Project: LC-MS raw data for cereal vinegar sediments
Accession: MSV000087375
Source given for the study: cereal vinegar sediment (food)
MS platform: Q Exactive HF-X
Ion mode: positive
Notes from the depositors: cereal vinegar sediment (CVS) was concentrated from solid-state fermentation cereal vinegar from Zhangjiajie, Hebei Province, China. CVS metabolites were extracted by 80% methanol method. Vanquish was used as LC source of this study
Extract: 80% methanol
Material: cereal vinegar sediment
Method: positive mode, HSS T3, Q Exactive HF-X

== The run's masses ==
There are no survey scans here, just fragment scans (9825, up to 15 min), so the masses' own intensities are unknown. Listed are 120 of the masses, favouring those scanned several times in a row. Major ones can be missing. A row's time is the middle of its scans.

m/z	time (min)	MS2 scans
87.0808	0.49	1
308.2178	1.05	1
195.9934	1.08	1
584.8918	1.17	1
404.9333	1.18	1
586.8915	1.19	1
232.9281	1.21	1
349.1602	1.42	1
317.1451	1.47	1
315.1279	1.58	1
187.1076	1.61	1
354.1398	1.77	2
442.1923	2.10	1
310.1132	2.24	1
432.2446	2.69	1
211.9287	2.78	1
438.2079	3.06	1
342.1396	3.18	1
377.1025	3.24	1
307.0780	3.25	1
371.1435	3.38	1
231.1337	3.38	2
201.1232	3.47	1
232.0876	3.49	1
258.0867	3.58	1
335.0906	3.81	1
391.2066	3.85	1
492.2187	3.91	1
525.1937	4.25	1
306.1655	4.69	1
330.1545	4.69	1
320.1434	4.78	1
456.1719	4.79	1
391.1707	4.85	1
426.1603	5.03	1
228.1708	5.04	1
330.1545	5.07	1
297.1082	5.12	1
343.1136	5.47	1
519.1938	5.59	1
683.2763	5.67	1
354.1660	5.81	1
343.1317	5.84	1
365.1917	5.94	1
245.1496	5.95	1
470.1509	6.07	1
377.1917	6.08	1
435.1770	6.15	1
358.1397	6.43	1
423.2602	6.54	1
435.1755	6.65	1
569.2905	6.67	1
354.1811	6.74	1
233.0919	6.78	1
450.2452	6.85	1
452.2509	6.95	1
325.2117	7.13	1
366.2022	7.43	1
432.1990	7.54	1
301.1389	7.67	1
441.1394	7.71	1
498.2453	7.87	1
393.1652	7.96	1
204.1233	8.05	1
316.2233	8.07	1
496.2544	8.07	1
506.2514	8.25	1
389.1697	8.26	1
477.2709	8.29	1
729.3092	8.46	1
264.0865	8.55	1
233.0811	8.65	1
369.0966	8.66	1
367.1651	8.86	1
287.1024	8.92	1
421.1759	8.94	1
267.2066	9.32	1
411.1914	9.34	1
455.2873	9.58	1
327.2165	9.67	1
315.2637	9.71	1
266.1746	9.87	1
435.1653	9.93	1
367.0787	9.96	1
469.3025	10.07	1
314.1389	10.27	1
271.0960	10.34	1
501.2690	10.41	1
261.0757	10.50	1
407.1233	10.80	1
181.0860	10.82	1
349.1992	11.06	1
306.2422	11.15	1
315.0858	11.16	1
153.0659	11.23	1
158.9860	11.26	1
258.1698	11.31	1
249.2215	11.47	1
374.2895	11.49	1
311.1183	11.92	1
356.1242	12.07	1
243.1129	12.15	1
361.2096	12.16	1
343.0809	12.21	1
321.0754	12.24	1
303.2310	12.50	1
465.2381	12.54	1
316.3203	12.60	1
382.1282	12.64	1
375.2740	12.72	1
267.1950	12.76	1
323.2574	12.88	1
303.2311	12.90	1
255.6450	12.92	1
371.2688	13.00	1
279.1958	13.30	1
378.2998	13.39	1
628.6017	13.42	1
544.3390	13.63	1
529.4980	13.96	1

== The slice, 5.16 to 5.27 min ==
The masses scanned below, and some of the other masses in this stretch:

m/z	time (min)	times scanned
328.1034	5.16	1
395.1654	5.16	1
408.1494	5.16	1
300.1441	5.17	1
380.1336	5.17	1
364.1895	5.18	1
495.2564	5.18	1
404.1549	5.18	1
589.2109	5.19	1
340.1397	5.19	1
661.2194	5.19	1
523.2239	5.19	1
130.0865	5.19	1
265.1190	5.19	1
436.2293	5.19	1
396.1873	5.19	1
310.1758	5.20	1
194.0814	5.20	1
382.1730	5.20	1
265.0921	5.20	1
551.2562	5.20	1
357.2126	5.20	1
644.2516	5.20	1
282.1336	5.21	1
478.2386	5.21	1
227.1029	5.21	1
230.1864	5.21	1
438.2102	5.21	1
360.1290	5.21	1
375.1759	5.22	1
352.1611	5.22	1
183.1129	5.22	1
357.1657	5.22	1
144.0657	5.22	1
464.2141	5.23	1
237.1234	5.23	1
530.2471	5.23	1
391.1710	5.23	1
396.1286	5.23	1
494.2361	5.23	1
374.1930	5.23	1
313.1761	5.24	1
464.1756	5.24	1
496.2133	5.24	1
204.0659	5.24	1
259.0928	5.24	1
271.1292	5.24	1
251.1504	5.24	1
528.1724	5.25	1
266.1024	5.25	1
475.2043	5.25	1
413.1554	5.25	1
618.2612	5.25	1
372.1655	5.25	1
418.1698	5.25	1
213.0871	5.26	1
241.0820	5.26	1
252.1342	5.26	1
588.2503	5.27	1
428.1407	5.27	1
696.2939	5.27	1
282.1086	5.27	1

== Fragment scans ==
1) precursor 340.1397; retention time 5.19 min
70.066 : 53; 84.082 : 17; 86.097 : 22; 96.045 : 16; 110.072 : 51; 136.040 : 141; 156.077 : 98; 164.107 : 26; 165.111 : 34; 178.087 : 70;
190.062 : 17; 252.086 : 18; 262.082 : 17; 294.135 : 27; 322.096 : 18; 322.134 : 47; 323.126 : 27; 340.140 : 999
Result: Tentative composition C16H22NO7+. Another ion of the same compound would help confirm this. Confidence 0.51.
Fragment ions:
- 70.066 C4H8N+
- 84.082 C5H10N+
- 86.097 C5H12N+
- 96.045 C5H6NO+
- 136.040 C7H6NO2+
- 164.107 C10H14NO+ (C6H8O6 lost)
- 178.087 C10H12NO2+ (C6H10O5 lost)
- 294.135 C15H20NO5+ (CH2O2 lost)
- 340.140 C16H22NO7+ precursor

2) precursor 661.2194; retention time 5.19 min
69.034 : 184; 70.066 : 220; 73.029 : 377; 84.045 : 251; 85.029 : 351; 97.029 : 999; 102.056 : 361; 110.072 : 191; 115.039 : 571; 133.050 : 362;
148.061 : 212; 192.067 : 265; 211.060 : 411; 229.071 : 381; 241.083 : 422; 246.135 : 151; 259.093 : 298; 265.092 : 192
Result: Tentative formulas, best first: C26H37N4O16+ 0.12. Fragments with one fitting formula: 133.050 C5H9O4+, 115.039 C5H7O3+, 110.072 C5H8N3+, 102.056 C4H8NO2+, 97.029 C5H5O2+, 85.029 C4H5O2+, 84.045 C4H6NO+, 73.029 C3H5O2+, 70.066 C4H8N+, 69.034 C4H5O+. Possible markers: 110.072 (histidine immonium), 84.045 (glutamate or glutamine fragment), 70.066 (proline immonium).

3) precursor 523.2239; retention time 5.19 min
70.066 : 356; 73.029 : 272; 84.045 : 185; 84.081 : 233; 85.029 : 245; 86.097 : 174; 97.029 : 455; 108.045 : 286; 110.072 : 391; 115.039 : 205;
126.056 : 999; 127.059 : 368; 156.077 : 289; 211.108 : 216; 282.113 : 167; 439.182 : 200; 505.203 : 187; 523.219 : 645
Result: Tentative formulas, best first: C20H35N4O12+ 0.23. Fragments with one fitting formula: 156.077 C6H10N3O2+, 126.056 C6H8NO2+, 115.039 C5H7O3+, 110.072 C5H8N3+, 108.045 C6H6NO+, 97.029 C5H5O2+, 86.097 C5H12N+, 85.029 C4H5O2+, 84.081 C5H10N+, 84.045 C4H6NO+, 73.029 C3H5O2+, 70.066 C4H8N+. Possible markers: 110.072 (histidine immonium), 86.097 (leucine or isoleucine immonium), 84.081 (lysine or pipecolate immonium).

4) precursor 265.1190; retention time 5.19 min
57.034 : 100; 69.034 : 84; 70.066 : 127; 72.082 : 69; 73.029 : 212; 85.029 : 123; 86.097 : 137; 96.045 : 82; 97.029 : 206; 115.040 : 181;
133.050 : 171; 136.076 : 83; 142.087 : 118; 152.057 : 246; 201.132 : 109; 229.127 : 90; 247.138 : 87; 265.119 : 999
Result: The ion is C13H17N2O4+. Confidence 0.97.
Fragment ions:
- 57.034 C3H5O+
- 69.034 C4H5O+ (C9H12N2O3 lost)
- 70.066 C4H8N+ (C9H9NO4 lost)
- 72.082 C4H10N+ (C9H7NO4 lost)
- 73.029 C3H5O2+ (C10H12N2O2 lost)
- 85.029 C4H5O2+ (C9H12N2O2 lost)
- 86.097 C5H12N+ (C8H5NO4 lost)
- 96.045 C5H6NO+ (C8H11NO3 lost)
- 97.029 C5H5O2+ (C8H12N2O2 lost)
- 115.040 C5H7O3+ (C8H10N2O lost)
- 133.050 C5H9O4+ (C8H8N2 lost)
- 136.076 C8H10NO+ (C5H7NO3 lost)
- 142.087 C7H12NO2+ (C6H5NO2 lost)
- 265.119 C13H17N2O4+ precursor

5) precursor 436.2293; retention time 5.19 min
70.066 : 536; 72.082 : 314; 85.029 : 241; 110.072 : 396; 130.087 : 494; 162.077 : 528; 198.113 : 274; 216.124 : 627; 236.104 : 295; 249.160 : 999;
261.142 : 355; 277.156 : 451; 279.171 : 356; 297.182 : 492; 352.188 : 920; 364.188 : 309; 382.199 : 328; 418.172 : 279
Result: Neutral losses: 3 H2O to 382.199. Fragments with one fitting formula: 162.077 C6H12NO4+, 130.087 C6H12NO2+, 110.072 C5H8N3+, 85.029 C4H5O2+, 72.082 C4H10N+, 70.066 C4H8N+. Possible markers: 110.072 (histidine immonium), 70.066 (proline immonium).

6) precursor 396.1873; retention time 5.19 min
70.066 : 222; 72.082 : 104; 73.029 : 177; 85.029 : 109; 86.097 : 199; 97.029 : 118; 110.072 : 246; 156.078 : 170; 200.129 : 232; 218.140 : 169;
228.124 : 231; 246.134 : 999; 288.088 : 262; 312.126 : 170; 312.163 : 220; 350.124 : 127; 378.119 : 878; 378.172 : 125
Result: Neutral losses: C12H20O10 to 72.082. Fragments with one fitting formula: 156.078 C6H10N3O2+, 110.072 C5H8N3+, 97.029 C5H5O2+, 86.097 C5H12N+, 85.029 C4H5O2+, 73.029 C3H5O2+, 72.082 C4H10N+, 70.066 C4H8N+. Possible markers: 110.072 (histidine immonium), 86.097 (leucine or isoleucine immonium), 70.066 (proline immonium).

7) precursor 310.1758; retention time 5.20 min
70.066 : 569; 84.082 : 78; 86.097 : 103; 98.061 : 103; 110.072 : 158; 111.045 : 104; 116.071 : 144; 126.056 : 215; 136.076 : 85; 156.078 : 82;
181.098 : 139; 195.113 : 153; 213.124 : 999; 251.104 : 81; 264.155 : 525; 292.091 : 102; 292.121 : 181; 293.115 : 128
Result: Tentatively Pro-Pro-Pro, O=C(O)C1CCCN1C(=O)C1CCCN1C(=O)C1CCCN1 or a related isomer (C15H23N3O4, [M+H]+). Confidence 0.52. Class: Polypeptides.
Fragment ions:
- 70.066 C4H8N+
- 84.082 C5H10N+
- 86.097 C5H12N+
- 98.061 C5H8NO+
- 110.072 C5H8N3+
- 111.045 C6H7O2+ (C9H17N3O2 lost)
- 116.071 C5H10NO2+ (C10H14N2O2 lost)
- 126.056 C6H8NO2+ (C9H16N2O2 lost)
- 136.076 C8H10NO+ (C7H14N2O3 lost)
- 156.078 C6H10N3O2+ (C9H14O2 lost)
- 181.098 C9H13N2O2+ (C6H11NO2 lost)
- 195.113 C10H15N2O2+ (C5H9NO2 lost)
- 213.124 C10H17N2O3+ (C5H7NO lost)
- 251.104 C12H15N2O4+ (C3H9N lost)
Chance of each structure for C15H23N3O4 [M+H]+:
- Pro-Pro-Pro, O=C(O)C1CCCN1C(=O)C1CCCN1C(=O)C1CCCN1, p=0.29
- other, p=0.71

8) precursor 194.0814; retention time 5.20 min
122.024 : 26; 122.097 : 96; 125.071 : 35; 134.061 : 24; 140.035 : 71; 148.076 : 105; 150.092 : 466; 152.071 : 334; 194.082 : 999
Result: The ion is C10H12NO3+. Confidence 1.00.
Fragment ions:
- 122.024 C6H4NO2+ (C4H8O lost)
- 122.097 C8H12N+ (C2O3 lost)
- 134.061 C8H8NO+ (C2H4O2 lost)
- 140.035 C6H6NO3+ (C4H6 lost)
- 148.076 C9H10NO+ (CH2O2 lost)
- 150.092 C9H12NO+ (CO2 lost)
- 152.071 C8H10NO2+ (C2H2O lost)
- 194.082 C10H12NO3+ precursor

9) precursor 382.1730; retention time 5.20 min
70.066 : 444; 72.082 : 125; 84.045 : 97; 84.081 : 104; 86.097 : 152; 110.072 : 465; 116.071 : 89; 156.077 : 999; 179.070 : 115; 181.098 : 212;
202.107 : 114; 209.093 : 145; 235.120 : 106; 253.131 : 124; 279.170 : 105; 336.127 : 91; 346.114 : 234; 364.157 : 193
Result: Neutral losses: C5H7NO3 to 253.131. Fragments with one fitting formula: 156.077 C6H10N3O2+, 116.071 C5H10NO2+, 110.072 C5H8N3+, 86.097 C5H12N+, 84.081 C5H10N+, 84.045 C4H6NO+, 72.082 C4H10N+, 70.066 C4H8N+. Possible markers: 110.072 (histidine immonium), 86.097 (leucine or isoleucine immonium), 70.066 (proline immonium).

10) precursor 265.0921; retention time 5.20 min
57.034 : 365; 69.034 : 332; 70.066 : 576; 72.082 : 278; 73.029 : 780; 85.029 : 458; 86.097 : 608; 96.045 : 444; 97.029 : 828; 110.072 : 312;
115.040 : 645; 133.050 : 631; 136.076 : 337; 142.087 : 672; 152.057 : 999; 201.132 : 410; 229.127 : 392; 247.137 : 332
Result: Possibly a dimer of the ion at 133.050. Neutral losses: C5H8O4 to 133.050, C6H12O6 to 85.029. Fragments with one fitting formula: 142.087 C7H12NO2+, 136.076 C8H10NO+, 133.050 C5H9O4+, 115.040 C5H7O3+, 110.072 C5H8N3+, 97.029 C5H5O2+, 96.045 C5H6NO+, 86.097 C5H12N+, 85.029 C4H5O2+, 73.029 C3H5O2+, 72.082 C4H10N+, 70.066 C4H8N+, 69.034 C4H5O+, 57.034 C3H5O+. Possible markers: 136.076 (tyrosine immonium), 110.072 (histidine immonium), 86.097 (leucine or isoleucine immonium).

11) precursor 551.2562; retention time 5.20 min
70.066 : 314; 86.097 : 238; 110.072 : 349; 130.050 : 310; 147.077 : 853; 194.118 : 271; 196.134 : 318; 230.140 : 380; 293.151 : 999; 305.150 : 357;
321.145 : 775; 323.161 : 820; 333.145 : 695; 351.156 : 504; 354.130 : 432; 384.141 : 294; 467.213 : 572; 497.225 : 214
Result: Fragments with one fitting formula: 147.077 C5H11N2O3+, 130.050 C5H8NO3+, 110.072 C5H8N3+, 86.097 C5H12N+, 70.066 C4H8N+. Possible markers: 110.072 (histidine immonium), 86.097 (leucine or isoleucine immonium), 70.066 (proline immonium).

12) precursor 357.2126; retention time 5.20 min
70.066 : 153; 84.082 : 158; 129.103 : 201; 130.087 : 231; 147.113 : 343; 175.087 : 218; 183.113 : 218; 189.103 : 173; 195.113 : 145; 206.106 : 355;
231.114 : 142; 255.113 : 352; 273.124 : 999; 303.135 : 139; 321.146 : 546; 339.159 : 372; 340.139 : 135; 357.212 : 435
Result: Tentative composition C16H29N4O5+. The call may need more than this one scan.

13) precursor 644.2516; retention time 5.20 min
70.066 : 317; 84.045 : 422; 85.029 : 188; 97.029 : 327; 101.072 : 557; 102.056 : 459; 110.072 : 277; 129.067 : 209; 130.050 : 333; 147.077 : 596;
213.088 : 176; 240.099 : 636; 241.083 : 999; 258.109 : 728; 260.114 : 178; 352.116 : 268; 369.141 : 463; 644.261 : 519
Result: Fragments with one fitting formula: 147.077 C5H11N2O3+, 130.050 C5H8NO3+, 129.067 C5H9N2O2+, 110.072 C5H8N3+, 102.056 C4H8NO2+, 101.072 C4H9N2O+, 97.029 C5H5O2+, 85.029 C4H5O2+, 84.045 C4H6NO+, 70.066 C4H8N+. Possible markers: 110.072 (histidine immonium), 84.045 (glutamate or glutamine fragment), 70.066 (proline immonium).

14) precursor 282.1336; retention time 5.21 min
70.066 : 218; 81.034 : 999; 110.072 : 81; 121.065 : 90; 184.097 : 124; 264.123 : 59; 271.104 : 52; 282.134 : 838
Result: Tentative composition C14H20NO5+. Confidence 0.65.
Fragment ions:
- 70.066 C4H8N+
- 81.034 C5H5O+
- 121.065 C8H9O+ (C6H11NO4 lost)
- 184.097 C9H14NO3+ (C5H6O2 lost)
- 264.123 C14H18NO4+ (H2O lost)
- 282.134 C14H20NO5+ precursor

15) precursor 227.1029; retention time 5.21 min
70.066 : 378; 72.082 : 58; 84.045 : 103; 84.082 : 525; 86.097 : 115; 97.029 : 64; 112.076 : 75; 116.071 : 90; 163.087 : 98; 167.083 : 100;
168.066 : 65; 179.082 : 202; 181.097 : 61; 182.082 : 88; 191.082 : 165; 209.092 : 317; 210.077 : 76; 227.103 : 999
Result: The ion is C10H15N2O4+. Confidence 0.99. Class: Carboxylic acids and derivatives. Possibly formed in the source.
Fragment ions:
- 70.066 C4H8N+ (C6H7NO4 lost)
- 72.082 C4H10N+ (C6H5NO4 lost)
- 84.045 C4H6NO+ (C6H9NO3 lost)
- 84.082 C5H10N+ (C5H5NO4 lost)
- 86.097 C5H12N+ (C5H3NO4 lost)
- 97.029 C5H5O2+ (C5H10N2O2 lost)
- 112.076 C6H10NO+ (C4H5NO3 lost)
- 116.071 C5H10NO2+ (C5H5NO2 lost)
- 163.087 C9H11N2O+ (CH2O2 + H2O lost)
- 167.083 C8H11N2O2+ (C2H4O2 lost)
- 168.066 C8H10NO3+ (C2H5NO lost)
- 179.082 C9H11N2O2+ (CH4O2 lost)
- 182.082 C9H12NO3+ (CH3NO lost)
- 191.082 C10H11N2O2+ (2 H2O lost)
- 209.092 C10H13N2O3+ (H2O lost)
- 210.077 C10H12NO4+ (NH3 lost)
- 227.103 C10H15N2O4+ precursor

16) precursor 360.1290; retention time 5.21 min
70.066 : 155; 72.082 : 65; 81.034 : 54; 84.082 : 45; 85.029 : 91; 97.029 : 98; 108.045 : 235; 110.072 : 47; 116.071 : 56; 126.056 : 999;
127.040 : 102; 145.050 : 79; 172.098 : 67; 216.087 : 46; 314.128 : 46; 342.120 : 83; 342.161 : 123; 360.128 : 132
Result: Ion C15H22NO9+, likely [M+H]+ of C15H21NO9; structure open. Confidence 0.87.
Fragment ions:
- 70.066 C4H8N+
- 72.082 C4H10N+
- 81.034 C5H5O+
- 84.082 C5H10N+
- 85.029 C4H5O2+
- 97.029 C5H5O2+
- 108.045 C6H6NO+
- 116.071 C5H10NO2+
- 126.056 C6H8NO2+
- 127.040 C6H7O3+
- 145.050 C6H9O4+
- 172.098 C8H14NO3+ (C7H8O6 lost)
- 216.087 C9H14NO5+ (C6H8O4 lost)
- 342.120 C15H20NO8+ (H2O lost)
- 360.128 C15H22NO9+ precursor

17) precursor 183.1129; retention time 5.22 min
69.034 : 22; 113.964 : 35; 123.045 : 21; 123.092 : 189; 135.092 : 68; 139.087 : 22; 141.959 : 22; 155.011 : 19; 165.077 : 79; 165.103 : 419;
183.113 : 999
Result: The ion is C9H15N2O2+. Confidence 0.95.
Fragment ions:
- 69.034 C4H5O+ (C5H10N2O lost)
- 123.045 C7H7O2+ (C2H8N2 lost)
- 123.092 C7H11N2+ (C2H4O2 lost)
- 135.092 C8H11N2+ (CH4O2 lost)
- 139.087 C7H11N2O+ (C2H4O lost)
- 165.103 C9H13N2O+ (H2O lost)
- 183.113 C9H15N2O2+ precursor

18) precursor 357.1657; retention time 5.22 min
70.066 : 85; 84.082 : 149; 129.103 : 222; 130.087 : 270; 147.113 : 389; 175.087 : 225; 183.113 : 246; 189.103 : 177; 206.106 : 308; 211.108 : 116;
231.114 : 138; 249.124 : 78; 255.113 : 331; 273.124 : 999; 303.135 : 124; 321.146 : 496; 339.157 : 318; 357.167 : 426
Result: The ion is C16H25N2O7+. Confidence 0.98.
Fragment ions:
- 70.066 C4H8N+
- 84.082 C5H10N+
- 129.103 C6H13N2O+
- 130.087 C6H12NO2+
- 147.113 C6H15N2O2+
- 175.087 C10H11N2O+ (C6H14O6 lost)
- 183.113 C9H15N2O2+ (C7H10O5 lost)
- 189.103 C11H13N2O+ (C5H12O6 lost)
- 206.106 C11H14N2O2+•
- 211.108 C10H15N2O3+ (C6H10O4 lost)
- 231.114 C13H15N2O2+
- 249.124 C13H17N2O3+ (C3H8O4 lost)
- 255.113 C15H15N2O2+
- 273.124 C15H17N2O3+
- 303.135 C16H19N2O4+ (3 H2O lost)
- 321.146 C16H21N2O5+ (2 H2O lost)
- 339.157 C16H23N2O6+ (H2O lost)
- 357.167 C16H25N2O7+ precursor

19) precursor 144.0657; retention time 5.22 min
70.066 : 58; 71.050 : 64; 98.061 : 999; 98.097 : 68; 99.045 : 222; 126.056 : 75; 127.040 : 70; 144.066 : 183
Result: The ion is C6H10NO3+. Confidence 1.00.
Fragment ions:
- 70.066 C4H8N+ (C2H2O3 lost)
- 71.050 C4H7O+ (C2H3NO2 lost)
- 98.061 C5H8NO+ (CH2O2 lost)
- 99.045 C5H7O2+ (CH3NO lost)
- 126.056 C6H8NO2+ (H2O lost)
- 127.040 C6H7O3+ (NH3 lost)
- 144.066 C6H10NO3+ precursor

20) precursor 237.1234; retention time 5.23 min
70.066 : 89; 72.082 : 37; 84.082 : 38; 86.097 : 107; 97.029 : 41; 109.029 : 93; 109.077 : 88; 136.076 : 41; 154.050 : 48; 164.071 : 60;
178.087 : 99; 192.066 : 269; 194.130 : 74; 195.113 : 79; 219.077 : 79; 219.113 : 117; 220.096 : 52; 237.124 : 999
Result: The ion is C12H17N2O3+. Confidence 0.99.
Fragment ions:
- 70.066 C4H8N+ (C8H9NO3 lost)
- 72.082 C4H10N+ (C8H7NO3 lost)
- 84.082 C5H10N+ (C7H7NO3 lost)
- 86.097 C5H12N+ (C7H5NO3 lost)
- 97.029 C5H5O2+ (C7H12N2O lost)
- 109.029 C6H5O2+ (C6H12N2O lost)
- 109.077 C6H9N2+ (C6H8O3 lost)
- 136.076 C8H10NO+ (C4H7NO2 lost)
- 154.050 C7H8NO3+ (C5H9N lost)
- 164.071 C9H10NO2+ (C3H7NO lost)
- 178.087 C10H12NO2+ (C2H5NO lost)
- 192.066 C10H10NO3+ (C2H7N lost)
- 195.113 C10H15N2O2+ (C2H2O lost)
- 219.113 C12H15N2O2+ (H2O lost)
- 237.124 C12H17N2O3+ precursor

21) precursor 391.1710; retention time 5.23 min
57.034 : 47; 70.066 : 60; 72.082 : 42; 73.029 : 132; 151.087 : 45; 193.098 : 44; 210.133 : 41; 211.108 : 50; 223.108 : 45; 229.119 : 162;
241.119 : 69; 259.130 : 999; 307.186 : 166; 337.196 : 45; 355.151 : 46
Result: Ion C16H27N2O9+, likely [M+H]+ of C16H26N2O9; structure open. Confidence 0.98.
Fragment ions:
- 57.034 C3H5O+
- 70.066 C4H8N+
- 72.082 C4H10N+
- 73.029 C3H5O2+
- 151.087 C8H11N2O+
- 193.098 C10H13N2O2+ (C6H14O7 lost)
- 211.108 C10H15N2O3+ (C6H12O6 lost)
- 223.108 C11H15N2O3+ (C5H12O6 lost)
- 229.119 C10H17N2O4+ (C6H10O5 lost)
- 241.119 C11H17N2O4+ (C5H10O5 lost)
- 259.130 C11H19N2O5+ (C5H8O4 lost)
- 355.151 C16H23N2O7+ (2 H2O lost)

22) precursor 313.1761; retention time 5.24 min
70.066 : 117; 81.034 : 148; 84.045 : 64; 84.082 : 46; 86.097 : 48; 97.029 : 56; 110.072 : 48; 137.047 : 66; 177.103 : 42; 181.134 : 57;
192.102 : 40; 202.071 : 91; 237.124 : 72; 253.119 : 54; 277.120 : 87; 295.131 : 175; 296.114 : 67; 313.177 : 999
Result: Neutral losses: C5H8O4 to 181.134. Fragments with one fitting formula: 137.047 C5H5N4O+, 110.072 C5H8N3+, 97.029 C5H5O2+, 86.097 C5H12N+, 84.082 C5H10N+, 84.045 C4H6NO+, 81.034 C5H5O+, 70.066 C4H8N+. Possible markers: 110.072 (histidine immonium), 86.097 (leucine or isoleucine immonium), 84.082 (lysine or pipecolate immonium).

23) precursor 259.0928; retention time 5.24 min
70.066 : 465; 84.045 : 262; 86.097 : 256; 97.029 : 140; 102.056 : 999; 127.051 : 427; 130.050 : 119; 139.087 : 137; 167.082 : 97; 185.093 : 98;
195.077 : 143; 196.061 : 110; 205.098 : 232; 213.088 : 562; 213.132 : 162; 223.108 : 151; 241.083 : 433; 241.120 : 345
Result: The ion is C10H15N2O6+. Confidence 0.97. Class: Carboxylic acids and derivatives.
Fragment ions:
- 70.066 C4H8N+ (C6H7NO6 lost)
- 84.045 C4H6NO+ (C6H9NO5 lost)
- 86.097 C5H12N+ (C5H3NO6 lost)
- 97.029 C5H5O2+ (C5H10N2O4 lost)
- 102.056 C4H8NO2+ (C6H7NO4 lost)
- 127.051 C5H7N2O2+ (C5H8O4 lost)
- 130.050 C5H8NO3+ (C5H7NO3 lost)
- 139.087 C7H11N2O+ (C3H4O5 lost)
- 167.082 C8H11N2O2+ (C2H4O4 lost)
- 185.093 C8H13N2O3+ (C2H2O3 lost)
- 195.077 C9H11N2O3+ (CH2O2 + H2O lost)
- 196.061 C9H10NO4+ (CH5NO2 lost)
- 213.088 C9H13N2O4+ (CH2O2 lost)
- 241.083 C10H13N2O5+ (H2O lost)

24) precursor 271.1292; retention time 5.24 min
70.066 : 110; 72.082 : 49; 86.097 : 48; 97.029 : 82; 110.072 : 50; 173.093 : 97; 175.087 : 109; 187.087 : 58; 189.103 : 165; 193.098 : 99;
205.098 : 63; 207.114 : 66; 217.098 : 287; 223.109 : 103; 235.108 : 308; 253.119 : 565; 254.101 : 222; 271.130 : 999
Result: The ion is C12H19N2O5+. Confidence 0.99.
Fragment ions:
- 70.066 C4H8N+
- 72.082 C4H10N+ (C8H9NO5 lost)
- 86.097 C5H12N+ (C7H7NO5 lost)
- 97.029 C5H5O2+ (C7H14N2O3 lost)
- 173.093 C7H13N2O3+ (C5H6O2 lost)
- 175.087 C10H11N2O+
- 187.087 C11H11N2O+
- 189.103 C11H13N2O+
- 193.098 C10H13N2O2+ (C2H6O3 lost)
- 205.098 C11H13N2O2+
- 207.114 C11H15N2O2+ (CH2O2 + H2O lost)
- 217.098 C12H13N2O2+ (3 H2O lost)
- 223.109 C11H15N2O3+ (CH4O2 lost)
- 235.108 C12H15N2O3+ (2 H2O lost)
- 253.119 C12H17N2O4+ (H2O lost)
- 271.130 C12H19N2O5+ precursor

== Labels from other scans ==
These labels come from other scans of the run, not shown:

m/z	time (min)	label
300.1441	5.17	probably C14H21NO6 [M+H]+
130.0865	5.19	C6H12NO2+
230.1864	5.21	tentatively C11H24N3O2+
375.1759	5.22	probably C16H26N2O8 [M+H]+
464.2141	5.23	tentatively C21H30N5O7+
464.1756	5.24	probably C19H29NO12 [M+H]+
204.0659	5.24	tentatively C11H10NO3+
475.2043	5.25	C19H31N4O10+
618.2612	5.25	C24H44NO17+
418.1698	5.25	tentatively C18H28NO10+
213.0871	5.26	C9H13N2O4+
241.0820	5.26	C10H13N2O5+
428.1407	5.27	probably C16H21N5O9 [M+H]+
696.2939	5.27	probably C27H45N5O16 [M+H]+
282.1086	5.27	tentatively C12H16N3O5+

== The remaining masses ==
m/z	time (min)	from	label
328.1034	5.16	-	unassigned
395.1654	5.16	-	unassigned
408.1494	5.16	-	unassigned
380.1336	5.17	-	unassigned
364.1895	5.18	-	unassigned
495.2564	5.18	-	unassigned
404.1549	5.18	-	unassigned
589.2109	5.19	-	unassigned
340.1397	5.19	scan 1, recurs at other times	tentatively C16H22NO7+ (perhaps background, or a peak's tail)
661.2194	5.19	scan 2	unassigned
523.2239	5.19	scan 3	unassigned
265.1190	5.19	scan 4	C13H17N2O4+
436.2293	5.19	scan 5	unassigned
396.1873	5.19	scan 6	unassigned
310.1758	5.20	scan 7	tentatively Pro-Pro-Pro or an isomer, C15H23N3O4 [M+H]+
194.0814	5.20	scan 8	C10H12NO3+
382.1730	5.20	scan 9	unassigned
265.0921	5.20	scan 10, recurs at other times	unassigned (perhaps background, or a peak's tail)
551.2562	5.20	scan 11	unassigned
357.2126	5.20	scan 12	tentatively C16H29N4O5+
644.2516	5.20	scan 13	unassigned
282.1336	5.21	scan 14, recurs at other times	tentatively C14H20NO5+ (perhaps background, or a peak's tail)
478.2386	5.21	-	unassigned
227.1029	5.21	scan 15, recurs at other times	C10H15N2O4+ (perhaps background, or a peak's tail)
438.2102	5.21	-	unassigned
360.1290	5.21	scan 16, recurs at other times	probably C15H21NO9 [M+H]+ (perhaps background, or a peak's tail)
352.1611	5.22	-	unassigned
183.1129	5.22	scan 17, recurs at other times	C9H15N2O2+ (perhaps background, or a peak's tail)
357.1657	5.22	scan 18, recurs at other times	C16H25N2O7+ (perhaps background, or a peak's tail)
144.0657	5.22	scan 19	C6H10NO3+
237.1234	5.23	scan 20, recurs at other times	C12H17N2O3+ (perhaps background, or a peak's tail)
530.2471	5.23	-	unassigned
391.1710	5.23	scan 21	probably C16H26N2O9 [M+H]+
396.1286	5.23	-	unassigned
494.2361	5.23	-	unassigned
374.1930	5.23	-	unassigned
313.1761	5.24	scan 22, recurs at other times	unassigned (perhaps background, or a peak's tail)
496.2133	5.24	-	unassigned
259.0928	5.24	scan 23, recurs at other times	C10H15N2O6+ (perhaps background, or a peak's tail)
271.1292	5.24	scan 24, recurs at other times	C12H19N2O5+ (perhaps background, or a peak's tail)
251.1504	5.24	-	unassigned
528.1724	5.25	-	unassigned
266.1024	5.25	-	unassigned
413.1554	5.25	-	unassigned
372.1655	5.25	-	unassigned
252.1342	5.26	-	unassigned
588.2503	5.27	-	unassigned